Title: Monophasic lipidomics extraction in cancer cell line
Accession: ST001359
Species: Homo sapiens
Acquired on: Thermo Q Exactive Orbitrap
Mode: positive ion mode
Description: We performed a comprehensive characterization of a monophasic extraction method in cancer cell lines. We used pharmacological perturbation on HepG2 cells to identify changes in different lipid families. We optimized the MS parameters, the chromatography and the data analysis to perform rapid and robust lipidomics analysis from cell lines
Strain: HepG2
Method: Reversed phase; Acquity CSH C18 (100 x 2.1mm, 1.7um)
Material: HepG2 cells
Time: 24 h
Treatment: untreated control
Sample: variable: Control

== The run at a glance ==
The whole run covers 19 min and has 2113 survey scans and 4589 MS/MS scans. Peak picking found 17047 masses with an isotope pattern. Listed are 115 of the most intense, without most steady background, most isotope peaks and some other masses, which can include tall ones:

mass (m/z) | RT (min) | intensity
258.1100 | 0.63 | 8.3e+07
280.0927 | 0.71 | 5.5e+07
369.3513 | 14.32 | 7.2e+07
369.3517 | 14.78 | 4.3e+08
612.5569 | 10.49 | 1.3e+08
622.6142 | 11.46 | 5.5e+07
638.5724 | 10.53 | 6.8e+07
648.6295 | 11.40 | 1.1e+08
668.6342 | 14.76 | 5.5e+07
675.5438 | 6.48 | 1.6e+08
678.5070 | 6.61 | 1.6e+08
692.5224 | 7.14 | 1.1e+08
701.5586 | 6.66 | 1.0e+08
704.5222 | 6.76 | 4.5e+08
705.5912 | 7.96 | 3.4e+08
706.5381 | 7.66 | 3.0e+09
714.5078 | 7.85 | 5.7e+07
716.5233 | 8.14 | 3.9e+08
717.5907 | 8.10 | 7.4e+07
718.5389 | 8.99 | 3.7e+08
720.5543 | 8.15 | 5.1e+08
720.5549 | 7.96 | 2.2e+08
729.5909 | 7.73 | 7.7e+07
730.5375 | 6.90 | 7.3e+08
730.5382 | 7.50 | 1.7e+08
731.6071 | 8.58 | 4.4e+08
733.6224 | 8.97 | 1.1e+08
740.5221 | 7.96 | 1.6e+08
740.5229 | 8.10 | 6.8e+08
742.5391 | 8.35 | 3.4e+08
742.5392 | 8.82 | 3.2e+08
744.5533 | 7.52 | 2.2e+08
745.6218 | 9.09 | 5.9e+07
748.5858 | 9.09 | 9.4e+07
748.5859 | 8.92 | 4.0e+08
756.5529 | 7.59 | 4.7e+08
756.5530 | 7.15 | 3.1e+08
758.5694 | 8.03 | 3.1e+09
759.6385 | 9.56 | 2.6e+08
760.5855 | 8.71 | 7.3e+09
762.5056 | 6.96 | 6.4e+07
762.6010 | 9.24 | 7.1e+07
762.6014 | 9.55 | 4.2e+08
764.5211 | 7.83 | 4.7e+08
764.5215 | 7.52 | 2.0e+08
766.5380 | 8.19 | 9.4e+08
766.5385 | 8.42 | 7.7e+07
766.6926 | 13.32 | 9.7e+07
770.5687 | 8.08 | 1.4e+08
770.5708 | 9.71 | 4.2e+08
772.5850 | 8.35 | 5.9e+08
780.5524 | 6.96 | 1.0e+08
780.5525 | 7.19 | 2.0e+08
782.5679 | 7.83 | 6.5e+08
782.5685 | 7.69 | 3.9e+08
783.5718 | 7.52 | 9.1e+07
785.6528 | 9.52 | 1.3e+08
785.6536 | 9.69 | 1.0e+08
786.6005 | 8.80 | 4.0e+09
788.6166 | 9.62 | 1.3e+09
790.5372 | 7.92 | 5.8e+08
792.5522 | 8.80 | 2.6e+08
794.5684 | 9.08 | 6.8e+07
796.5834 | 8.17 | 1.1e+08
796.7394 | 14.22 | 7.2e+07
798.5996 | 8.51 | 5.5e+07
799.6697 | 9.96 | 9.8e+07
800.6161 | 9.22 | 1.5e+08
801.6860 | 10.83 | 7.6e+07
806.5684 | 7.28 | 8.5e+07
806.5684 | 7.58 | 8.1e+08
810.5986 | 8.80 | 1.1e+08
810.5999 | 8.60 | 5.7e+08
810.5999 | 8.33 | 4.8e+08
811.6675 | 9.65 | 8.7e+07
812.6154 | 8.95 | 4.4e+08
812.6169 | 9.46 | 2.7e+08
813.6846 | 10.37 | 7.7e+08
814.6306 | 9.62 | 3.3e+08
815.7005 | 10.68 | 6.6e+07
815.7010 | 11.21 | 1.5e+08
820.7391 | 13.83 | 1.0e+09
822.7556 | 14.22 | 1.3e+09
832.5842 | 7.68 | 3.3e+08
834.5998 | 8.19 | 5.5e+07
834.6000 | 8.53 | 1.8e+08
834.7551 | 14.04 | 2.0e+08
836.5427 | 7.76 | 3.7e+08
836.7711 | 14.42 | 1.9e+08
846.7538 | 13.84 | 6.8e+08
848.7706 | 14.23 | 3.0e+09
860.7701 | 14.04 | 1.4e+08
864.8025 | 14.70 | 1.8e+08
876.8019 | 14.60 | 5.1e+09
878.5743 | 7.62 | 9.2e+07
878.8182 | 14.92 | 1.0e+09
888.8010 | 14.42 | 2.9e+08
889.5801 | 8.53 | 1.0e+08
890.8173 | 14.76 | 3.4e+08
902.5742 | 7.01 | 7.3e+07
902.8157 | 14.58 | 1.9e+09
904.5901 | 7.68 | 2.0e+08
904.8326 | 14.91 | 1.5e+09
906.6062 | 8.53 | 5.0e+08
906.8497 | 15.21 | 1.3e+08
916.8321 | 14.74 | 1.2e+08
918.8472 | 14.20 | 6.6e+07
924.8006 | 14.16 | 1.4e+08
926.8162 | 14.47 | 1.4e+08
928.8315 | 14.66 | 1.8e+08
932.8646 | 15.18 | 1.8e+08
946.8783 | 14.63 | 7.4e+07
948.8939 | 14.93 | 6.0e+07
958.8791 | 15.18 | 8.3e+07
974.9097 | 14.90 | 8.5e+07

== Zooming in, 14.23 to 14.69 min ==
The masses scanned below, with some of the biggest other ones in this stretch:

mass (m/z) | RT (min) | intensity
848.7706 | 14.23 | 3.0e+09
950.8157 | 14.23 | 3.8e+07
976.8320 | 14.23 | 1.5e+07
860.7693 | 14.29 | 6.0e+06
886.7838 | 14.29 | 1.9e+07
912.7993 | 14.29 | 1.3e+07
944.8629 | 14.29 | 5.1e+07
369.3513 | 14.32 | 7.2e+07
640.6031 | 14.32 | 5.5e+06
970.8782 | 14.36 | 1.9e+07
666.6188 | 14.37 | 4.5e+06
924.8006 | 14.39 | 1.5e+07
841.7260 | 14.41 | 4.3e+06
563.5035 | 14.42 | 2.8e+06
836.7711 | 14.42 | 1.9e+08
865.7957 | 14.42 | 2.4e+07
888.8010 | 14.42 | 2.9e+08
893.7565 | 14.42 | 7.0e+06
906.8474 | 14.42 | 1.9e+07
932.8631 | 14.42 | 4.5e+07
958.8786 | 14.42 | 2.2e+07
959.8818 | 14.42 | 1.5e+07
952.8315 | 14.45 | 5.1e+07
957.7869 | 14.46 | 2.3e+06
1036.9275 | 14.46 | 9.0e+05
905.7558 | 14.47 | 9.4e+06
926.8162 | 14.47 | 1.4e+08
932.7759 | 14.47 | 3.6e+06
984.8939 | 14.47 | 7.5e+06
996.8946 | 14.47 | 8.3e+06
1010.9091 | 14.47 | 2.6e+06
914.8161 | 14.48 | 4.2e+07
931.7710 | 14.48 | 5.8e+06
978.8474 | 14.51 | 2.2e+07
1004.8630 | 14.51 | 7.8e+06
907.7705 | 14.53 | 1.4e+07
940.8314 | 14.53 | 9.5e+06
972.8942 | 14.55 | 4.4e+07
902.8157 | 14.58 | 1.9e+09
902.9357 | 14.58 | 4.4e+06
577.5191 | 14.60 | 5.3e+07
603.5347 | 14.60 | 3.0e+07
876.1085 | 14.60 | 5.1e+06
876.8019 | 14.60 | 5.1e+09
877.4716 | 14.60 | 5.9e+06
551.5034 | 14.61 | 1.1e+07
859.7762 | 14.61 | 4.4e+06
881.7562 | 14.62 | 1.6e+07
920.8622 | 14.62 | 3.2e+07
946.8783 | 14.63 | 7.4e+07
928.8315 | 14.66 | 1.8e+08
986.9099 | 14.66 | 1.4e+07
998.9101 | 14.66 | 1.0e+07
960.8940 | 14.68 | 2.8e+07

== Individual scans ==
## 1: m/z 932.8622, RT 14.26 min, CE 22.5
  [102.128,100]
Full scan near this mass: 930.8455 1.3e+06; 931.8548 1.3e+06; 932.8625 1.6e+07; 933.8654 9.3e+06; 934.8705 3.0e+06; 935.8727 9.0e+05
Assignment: Tentative composition C59H114NO6+. A better scan would help confirm this. (p = 0.79)

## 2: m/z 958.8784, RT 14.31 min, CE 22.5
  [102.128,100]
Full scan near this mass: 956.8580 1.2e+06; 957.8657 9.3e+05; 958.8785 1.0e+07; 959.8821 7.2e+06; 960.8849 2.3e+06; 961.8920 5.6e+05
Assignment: Tentative composition C61H116NO6+. A better scan would help confirm this. (p = 0.82)

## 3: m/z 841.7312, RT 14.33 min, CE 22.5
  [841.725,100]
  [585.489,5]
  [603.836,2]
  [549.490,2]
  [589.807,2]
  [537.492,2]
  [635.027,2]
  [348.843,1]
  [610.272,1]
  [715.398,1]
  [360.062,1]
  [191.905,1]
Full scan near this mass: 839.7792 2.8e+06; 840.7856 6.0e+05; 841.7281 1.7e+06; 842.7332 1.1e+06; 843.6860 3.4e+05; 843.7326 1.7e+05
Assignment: Tentative composition C54H97O6+. A better scan would help confirm this.

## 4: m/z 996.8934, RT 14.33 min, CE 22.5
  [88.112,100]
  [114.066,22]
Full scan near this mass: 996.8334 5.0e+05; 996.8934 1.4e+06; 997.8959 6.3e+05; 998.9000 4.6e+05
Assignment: Tentative composition C64H118NO6+. (p = 0.56)

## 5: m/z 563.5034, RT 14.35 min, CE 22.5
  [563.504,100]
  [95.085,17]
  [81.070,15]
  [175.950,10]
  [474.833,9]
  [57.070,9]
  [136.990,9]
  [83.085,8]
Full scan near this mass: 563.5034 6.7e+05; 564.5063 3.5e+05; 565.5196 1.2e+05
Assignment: Likely formula C36H68O5 ([M+H-H2O]+, ion C36H67O4+). A better scan would help confirm this. (p = 0.75).
Fragment ions:
- 563.504 C36H67O4+ (precursor)
- 95.085 C7H11+
- 83.085 C6H11+
- 81.070 C6H9+
- 57.070 C4H9+

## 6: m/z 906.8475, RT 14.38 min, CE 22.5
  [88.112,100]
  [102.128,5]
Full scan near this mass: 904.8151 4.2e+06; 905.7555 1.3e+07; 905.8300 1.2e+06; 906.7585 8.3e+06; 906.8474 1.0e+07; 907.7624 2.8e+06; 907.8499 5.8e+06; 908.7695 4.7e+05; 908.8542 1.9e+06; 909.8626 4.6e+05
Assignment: Tentative composition C57H112NO6+. (p = 0.80)

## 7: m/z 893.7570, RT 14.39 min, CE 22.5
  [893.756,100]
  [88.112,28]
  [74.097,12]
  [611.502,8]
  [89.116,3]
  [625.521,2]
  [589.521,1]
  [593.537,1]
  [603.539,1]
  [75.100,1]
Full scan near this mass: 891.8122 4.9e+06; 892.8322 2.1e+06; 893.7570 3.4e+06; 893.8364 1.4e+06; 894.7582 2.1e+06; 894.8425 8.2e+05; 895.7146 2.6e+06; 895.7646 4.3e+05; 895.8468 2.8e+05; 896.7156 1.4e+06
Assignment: Tentative composition C56H102NaO6+.

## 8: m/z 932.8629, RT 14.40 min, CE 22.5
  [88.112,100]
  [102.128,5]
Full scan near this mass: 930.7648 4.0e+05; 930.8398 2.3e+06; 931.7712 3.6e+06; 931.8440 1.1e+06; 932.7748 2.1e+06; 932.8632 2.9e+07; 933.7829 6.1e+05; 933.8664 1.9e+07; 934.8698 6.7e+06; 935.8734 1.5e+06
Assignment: Tentative composition C59H114NO6+. (p = 0.83)

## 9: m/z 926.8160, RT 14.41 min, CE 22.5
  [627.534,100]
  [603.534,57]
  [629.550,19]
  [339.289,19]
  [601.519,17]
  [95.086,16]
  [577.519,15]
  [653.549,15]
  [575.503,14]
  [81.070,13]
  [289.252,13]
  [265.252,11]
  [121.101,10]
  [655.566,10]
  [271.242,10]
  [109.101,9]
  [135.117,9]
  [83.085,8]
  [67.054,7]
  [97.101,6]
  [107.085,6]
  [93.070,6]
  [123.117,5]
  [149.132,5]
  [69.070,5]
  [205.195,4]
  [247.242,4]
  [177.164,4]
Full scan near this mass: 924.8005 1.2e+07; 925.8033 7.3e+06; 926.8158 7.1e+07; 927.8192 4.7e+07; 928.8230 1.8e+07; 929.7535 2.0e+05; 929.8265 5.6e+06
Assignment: [M+NH4]+ of TG 56:5, C59H104O6 (rule-based lipid annotation).
Fragment ions:
- 655.566 C43H75O4+
- 653.549 C43H73O4+
- 629.550 C41H73O4+
- 627.534 C41H71O4+
- 603.534 C39H71O4+
- 601.519 C39H69O4+
- 577.519 C37H69O4+
- 575.503 C37H67O4+
- 339.289 C21H39O3+
- 289.252 C20H33O+
- 271.242 C20H31+
- 265.252 C18H33O+
- 247.242 C18H31+
- 205.195 C15H25+
- 149.132 C11H17+
- 135.117 C10H15+
- 123.117 C9H15+
- 121.101 C9H13+
- 109.101 C8H13+
- 107.085 C8H11+
- 97.101 C7H13+
- 95.086 C7H11+
- 93.070 C7H9+
- 83.085 C6H11+
- 81.070 C6H9+
- 69.070 C5H9+
- 67.054 C5H7+

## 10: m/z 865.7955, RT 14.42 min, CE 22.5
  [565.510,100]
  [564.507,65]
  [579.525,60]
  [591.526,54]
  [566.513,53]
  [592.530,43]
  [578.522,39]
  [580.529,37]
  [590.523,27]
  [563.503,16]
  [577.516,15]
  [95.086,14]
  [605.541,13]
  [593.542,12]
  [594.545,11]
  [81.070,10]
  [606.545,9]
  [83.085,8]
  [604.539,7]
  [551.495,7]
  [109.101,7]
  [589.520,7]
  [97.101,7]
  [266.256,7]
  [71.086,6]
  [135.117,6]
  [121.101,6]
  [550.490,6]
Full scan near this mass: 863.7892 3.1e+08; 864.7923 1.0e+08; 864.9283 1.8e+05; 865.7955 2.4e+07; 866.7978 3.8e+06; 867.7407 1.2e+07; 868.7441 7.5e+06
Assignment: Composition C53H105N2O6+; not identified further. Another ion of the same compound would help confirm this. (p = 0.98).
Fragment ions:
- 606.545 C38H72NO4+
- 605.541 C38H71NO4+•
- 594.545 C37H72NO4+
- 592.530 C37H70NO4+
- 580.529 C36H70NO4+
- 566.513 C35H68NO4+
- 563.503 C36H67O4+
- 135.117 C10H15+
- 121.101 C9H13+
- 109.101 C8H13+
- 97.101 C7H13+
- 95.086 C7H11+
- 83.085 C6H11+
- 81.070 C6H9+
- 71.086 C5H11+

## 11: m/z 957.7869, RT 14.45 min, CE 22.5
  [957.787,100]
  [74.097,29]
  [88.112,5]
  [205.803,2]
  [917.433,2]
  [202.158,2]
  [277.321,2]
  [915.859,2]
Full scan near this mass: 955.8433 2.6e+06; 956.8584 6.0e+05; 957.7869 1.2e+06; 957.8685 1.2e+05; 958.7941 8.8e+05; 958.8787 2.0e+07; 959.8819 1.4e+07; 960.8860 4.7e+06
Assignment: Composition C61H106NaO6+; not identified further. Another ion of the same compound would help confirm this.

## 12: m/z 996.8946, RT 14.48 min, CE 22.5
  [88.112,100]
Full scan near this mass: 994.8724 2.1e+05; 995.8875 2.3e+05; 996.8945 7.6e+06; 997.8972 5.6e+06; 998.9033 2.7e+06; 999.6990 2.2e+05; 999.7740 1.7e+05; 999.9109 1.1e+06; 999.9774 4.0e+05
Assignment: Tentative composition C64H118NO6+. A better scan would help confirm this. (p = 0.70)

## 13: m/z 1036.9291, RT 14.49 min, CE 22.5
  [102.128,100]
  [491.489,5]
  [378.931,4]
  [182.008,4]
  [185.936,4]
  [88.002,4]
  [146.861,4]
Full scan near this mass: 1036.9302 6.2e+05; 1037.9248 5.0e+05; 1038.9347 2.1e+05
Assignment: Tentative composition C67H122NO6+. (p = 0.57).
Fragment ions:
- 182.008 C7H4NO5+

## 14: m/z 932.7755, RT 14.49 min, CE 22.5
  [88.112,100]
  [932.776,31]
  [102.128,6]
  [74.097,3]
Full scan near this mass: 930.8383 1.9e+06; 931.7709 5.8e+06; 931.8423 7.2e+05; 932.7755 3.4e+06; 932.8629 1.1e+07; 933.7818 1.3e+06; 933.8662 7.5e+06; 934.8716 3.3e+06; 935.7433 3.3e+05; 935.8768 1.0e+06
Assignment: Composition C59H104NaO6+; not identified further. The selected precursor is its M+1 isotope peak. The spectrum may be mixed.

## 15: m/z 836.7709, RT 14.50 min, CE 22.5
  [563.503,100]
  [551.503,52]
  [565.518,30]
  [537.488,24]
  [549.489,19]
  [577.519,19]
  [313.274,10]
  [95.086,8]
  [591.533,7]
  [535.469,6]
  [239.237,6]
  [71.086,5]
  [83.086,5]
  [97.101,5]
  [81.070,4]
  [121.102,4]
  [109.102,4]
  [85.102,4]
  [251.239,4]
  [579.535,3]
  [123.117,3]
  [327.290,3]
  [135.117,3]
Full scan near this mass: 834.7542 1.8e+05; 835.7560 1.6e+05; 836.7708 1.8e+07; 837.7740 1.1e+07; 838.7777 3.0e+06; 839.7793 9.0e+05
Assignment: Lipid: TG 49:1 (C52H98O6, [M+NH4]+).
Fragment ions:
- 591.533 C38H71O4+
- 577.519 C37H69O4+
- 565.518 C36H69O4+
- 563.503 C36H67O4+
- 551.503 C35H67O4+
- 549.489 C35H65O4+
- 537.488 C34H65O4+
- 535.469 C34H63O4+
- 313.274 C19H37O3+
- 239.237 C16H31O+
- 121.102 C9H13+
- 109.102 C8H13+
- 97.101 C7H13+
- 95.086 C7H11+
- 83.086 C6H11+
- 81.070 C6H9+
- 71.086 C5H11+

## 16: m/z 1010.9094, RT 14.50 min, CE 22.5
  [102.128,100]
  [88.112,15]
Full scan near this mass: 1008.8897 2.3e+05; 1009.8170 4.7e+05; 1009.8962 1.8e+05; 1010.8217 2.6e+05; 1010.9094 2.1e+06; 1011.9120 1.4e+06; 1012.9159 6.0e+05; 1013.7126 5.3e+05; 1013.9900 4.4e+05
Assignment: Tentative composition C65H120NO6+. (p = 0.56)

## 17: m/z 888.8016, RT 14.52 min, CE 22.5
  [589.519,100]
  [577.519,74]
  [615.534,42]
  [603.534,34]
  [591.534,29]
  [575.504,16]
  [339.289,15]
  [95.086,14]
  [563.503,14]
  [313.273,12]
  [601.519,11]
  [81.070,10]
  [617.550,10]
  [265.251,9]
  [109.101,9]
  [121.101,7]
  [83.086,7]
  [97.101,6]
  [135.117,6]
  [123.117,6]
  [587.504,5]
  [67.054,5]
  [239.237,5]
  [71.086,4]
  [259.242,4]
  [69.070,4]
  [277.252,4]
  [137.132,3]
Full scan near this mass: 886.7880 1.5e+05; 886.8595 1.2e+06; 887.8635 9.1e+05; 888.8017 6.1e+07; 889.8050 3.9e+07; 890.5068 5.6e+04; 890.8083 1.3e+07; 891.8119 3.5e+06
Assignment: triacylglycerol; TG 53:3; C56H102O6; [M+NH4]+.
Fragment ions:
- 617.550 C40H73O4+
- 615.534 C40H71O4+
- 603.534 C39H71O4+
- 601.519 C39H69O4+
- 591.534 C38H71O4+
- 589.519 C38H69O4+
- 587.504 C38H67O4+
- 577.519 C37H69O4+
- 575.504 C37H67O4+
- 563.503 C36H67O4+
- 339.289 C21H39O3+
- 313.273 C19H37O3+
- 265.251 C18H33O+
- 259.242 C19H31+
- 239.237 C16H31O+
- 135.117 C10H15+
- 123.117 C9H15+
- 121.101 C9H13+
- 109.101 C8H13+
- 97.101 C7H13+
- 95.086 C7H11+
- 83.086 C6H11+
- 81.070 C6H9+
- 71.086 C5H11+
- 67.054 C5H7+

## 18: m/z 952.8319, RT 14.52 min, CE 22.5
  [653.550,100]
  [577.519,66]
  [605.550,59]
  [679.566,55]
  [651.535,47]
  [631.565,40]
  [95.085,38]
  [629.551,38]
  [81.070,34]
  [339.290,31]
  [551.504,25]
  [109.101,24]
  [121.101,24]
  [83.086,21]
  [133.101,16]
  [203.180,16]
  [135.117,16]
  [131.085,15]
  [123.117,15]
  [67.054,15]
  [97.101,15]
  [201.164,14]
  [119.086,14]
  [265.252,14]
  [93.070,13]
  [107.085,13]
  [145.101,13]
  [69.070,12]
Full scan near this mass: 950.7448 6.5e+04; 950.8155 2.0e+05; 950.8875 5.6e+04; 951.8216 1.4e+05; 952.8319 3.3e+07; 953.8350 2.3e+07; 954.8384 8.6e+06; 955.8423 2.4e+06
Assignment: Lipid: TG 58:6 (C61H106O6, [M+NH4]+).
Fragment ions:
- 679.566 C45H75O4+
- 653.550 C43H73O4+
- 651.535 C43H71O4+
- 631.565 C41H75O4+
- 629.551 C41H73O4+
- 605.550 C39H73O4+
- 577.519 C37H69O4+
- 551.504 C35H67O4+
- 339.290 C21H39O3+
- 265.252 C18H33O+
- 203.180 C15H23+
- 201.164 C15H21+
- 145.101 C11H13+
- 135.117 C10H15+
- 133.101 C10H13+
- 131.085 C10H11+
- 123.117 C9H15+
- 121.101 C9H13+
- 119.086 C9H11+
- 109.101 C8H13+
- 107.085 C8H11+
- 97.101 C7H13+
- 95.085 C7H11+
- 93.070 C7H9+
- 83.086 C6H11+
- 81.070 C6H9+
- 69.070 C5H9+
- 67.054 C5H7+

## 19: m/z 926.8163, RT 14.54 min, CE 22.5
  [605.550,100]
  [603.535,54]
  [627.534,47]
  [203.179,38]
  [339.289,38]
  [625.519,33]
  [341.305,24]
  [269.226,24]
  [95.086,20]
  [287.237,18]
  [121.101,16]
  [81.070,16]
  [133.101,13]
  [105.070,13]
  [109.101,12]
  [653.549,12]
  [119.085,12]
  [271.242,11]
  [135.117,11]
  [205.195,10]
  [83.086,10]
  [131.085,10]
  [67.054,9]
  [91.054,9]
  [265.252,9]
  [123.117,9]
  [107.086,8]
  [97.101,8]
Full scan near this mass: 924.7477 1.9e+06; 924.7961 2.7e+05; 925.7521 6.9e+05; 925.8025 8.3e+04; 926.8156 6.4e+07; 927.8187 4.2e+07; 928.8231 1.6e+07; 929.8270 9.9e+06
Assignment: Level 3: TG 56:5 | C59H104O6 | [M+NH4]+.
Fragment ions:
- 653.549 C43H73O4+
- 627.534 C41H71O4+
- 625.519 C41H69O4+
- 605.550 C39H73O4+
- 603.535 C39H71O4+
- 341.305 C21H41O3+
- 339.289 C21H39O3+
- 287.237 C20H31O+
- 271.242 C20H31+
- 269.226 C20H29+
- 265.252 C18H33O+
- 205.195 C15H25+
- 203.179 C15H23+
- 135.117 C10H15+
- 133.101 C10H13+
- 131.085 C10H11+
- 123.117 C9H15+
- 121.101 C9H13+
- 119.085 C9H11+
- 109.101 C8H13+
- 107.086 C8H11+
- 105.070 C8H9+
- 97.101 C7H13+
- 95.086 C7H11+
- 91.054 C7H7+
- 83.086 C6H11+
- 81.070 C6H9+
- 67.054 C5H7+

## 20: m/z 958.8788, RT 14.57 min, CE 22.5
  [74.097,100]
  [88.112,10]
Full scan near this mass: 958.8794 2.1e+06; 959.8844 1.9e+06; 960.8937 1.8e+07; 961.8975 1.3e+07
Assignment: Tentative composition C61H116NO6+. (p = 0.60)

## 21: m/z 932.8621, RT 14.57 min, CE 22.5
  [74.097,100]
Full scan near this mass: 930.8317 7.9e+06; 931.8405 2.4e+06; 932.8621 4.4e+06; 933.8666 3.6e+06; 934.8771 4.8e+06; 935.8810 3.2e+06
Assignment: Tentative composition C59H114NO6+. (p = 0.83)

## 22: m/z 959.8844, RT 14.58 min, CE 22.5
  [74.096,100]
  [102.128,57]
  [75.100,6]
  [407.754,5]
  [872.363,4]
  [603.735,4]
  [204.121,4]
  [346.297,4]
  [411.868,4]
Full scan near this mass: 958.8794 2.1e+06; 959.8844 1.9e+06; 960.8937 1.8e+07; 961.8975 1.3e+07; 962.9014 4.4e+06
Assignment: By mass alone: 102.128 C6H16N+, 74.096 C4H12N+.

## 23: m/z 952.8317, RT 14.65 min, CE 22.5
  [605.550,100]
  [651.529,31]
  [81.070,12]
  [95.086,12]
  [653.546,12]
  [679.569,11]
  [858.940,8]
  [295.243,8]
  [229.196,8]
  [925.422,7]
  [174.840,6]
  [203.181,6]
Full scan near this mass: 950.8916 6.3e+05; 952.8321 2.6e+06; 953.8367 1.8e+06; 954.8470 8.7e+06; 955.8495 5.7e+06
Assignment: Level 3: TG 58:6 | C61H106O6 | [M+NH4]+.
Fragment ions:
- 679.569 C45H75O4+
- 605.550 C39H73O4+
- 295.243 C22H31+
- 229.196 C17H25+
- 95.086 C7H11+
- 81.070 C6H9+

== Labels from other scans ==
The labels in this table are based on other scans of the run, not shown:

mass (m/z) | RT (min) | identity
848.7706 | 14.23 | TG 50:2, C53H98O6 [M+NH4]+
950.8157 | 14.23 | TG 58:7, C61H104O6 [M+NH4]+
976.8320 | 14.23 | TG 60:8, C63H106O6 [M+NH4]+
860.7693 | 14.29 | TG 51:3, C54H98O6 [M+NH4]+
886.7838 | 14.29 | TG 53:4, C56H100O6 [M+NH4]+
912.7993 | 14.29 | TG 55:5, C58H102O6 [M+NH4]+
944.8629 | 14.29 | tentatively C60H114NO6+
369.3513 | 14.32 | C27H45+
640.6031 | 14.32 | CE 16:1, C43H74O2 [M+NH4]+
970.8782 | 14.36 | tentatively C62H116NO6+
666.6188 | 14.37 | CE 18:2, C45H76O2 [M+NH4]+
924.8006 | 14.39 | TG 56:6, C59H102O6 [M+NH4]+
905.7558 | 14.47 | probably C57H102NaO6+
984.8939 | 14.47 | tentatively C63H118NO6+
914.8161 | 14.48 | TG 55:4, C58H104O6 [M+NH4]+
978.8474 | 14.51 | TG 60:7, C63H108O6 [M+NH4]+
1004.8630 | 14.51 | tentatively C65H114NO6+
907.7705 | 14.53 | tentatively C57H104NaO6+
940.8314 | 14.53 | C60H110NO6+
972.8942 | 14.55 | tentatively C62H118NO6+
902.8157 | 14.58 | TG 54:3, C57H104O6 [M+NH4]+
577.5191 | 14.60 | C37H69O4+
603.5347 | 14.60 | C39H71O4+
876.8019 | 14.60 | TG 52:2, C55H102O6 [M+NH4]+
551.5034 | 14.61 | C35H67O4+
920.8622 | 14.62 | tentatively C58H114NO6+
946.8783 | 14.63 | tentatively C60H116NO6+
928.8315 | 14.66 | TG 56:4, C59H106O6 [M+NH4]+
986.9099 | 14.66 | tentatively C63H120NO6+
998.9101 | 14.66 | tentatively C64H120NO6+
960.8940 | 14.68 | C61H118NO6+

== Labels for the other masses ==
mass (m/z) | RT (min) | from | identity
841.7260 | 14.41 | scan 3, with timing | tentatively C54H97O6+, though it may just be [M+Na]+ of the molecule that gives 836.7711 (TG 49:1)
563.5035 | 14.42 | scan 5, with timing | C36H67O4+, probably an in-source fragment of the molecule that gives 888.8010 (TG 53:3)
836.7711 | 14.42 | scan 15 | TG 49:1, C52H98O6 [M+NH4]+
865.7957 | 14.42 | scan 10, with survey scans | probably an isotope peak of 862.7864, and not the ion that its scan alone suggests
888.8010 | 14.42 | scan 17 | TG 53:3, C56H102O6 [M+NH4]+
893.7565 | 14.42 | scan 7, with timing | probably [M+Na]+ of the molecule that gives 888.8010 (TG 53:3)
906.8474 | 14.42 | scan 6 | tentatively C57H112NO6+
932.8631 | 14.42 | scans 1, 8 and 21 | tentatively C59H114NO6+
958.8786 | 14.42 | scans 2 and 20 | tentatively C61H116NO6+
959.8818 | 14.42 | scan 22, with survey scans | probably an isotope peak of 958.8786
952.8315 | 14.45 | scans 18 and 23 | TG 58:6, C61H106O6 [M+NH4]+
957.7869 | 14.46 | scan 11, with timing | probably [M+Na]+ of the molecule that gives 952.8315 (TG 58:6)
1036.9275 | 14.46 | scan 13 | tentatively C67H122NO6+
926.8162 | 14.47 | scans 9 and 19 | TG 56:5, C59H104O6 [M+NH4]+
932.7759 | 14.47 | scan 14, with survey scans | probably an isotope peak of 931.7710
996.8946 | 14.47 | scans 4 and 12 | tentatively C64H118NO6+
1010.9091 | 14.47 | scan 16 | tentatively C65H120NO6+
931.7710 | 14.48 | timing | probably [M+Na]+ of the molecule that gives 926.8162 (TG 56:5)
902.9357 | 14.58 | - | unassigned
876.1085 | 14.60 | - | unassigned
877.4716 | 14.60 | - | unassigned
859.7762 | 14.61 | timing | probably [M+H]+ of the molecule that gives 876.8019 (TG 52:2)
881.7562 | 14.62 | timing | probably [M+Na]+ of the molecule that gives 876.8019 (TG 52:2)

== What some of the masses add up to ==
- At 14.42 min, 3 masses probably come from one molecule, TG 53:3 (C56H102O6): 888.8010 [M+NH4]+, 893.7565 [M+Na]+ and 563.5035 fragment.
- At 14.45 min, 2 masses probably come from one molecule, TG 58:6 (C61H106O6): 952.8315 [M+NH4]+ and 957.7869 [M+Na]+.
- At 14.47 min, 2 masses probably come from one molecule, TG 56:5 (C59H104O6): 926.8162 [M+NH4]+ and 931.7710 [M+Na]+.
- At 14.60 min, 3 masses probably come from one molecule, TG 52:2 (C55H102O6): 876.8019 [M+NH4]+, 859.7762 [M+H]+ and 881.7562 [M+Na]+.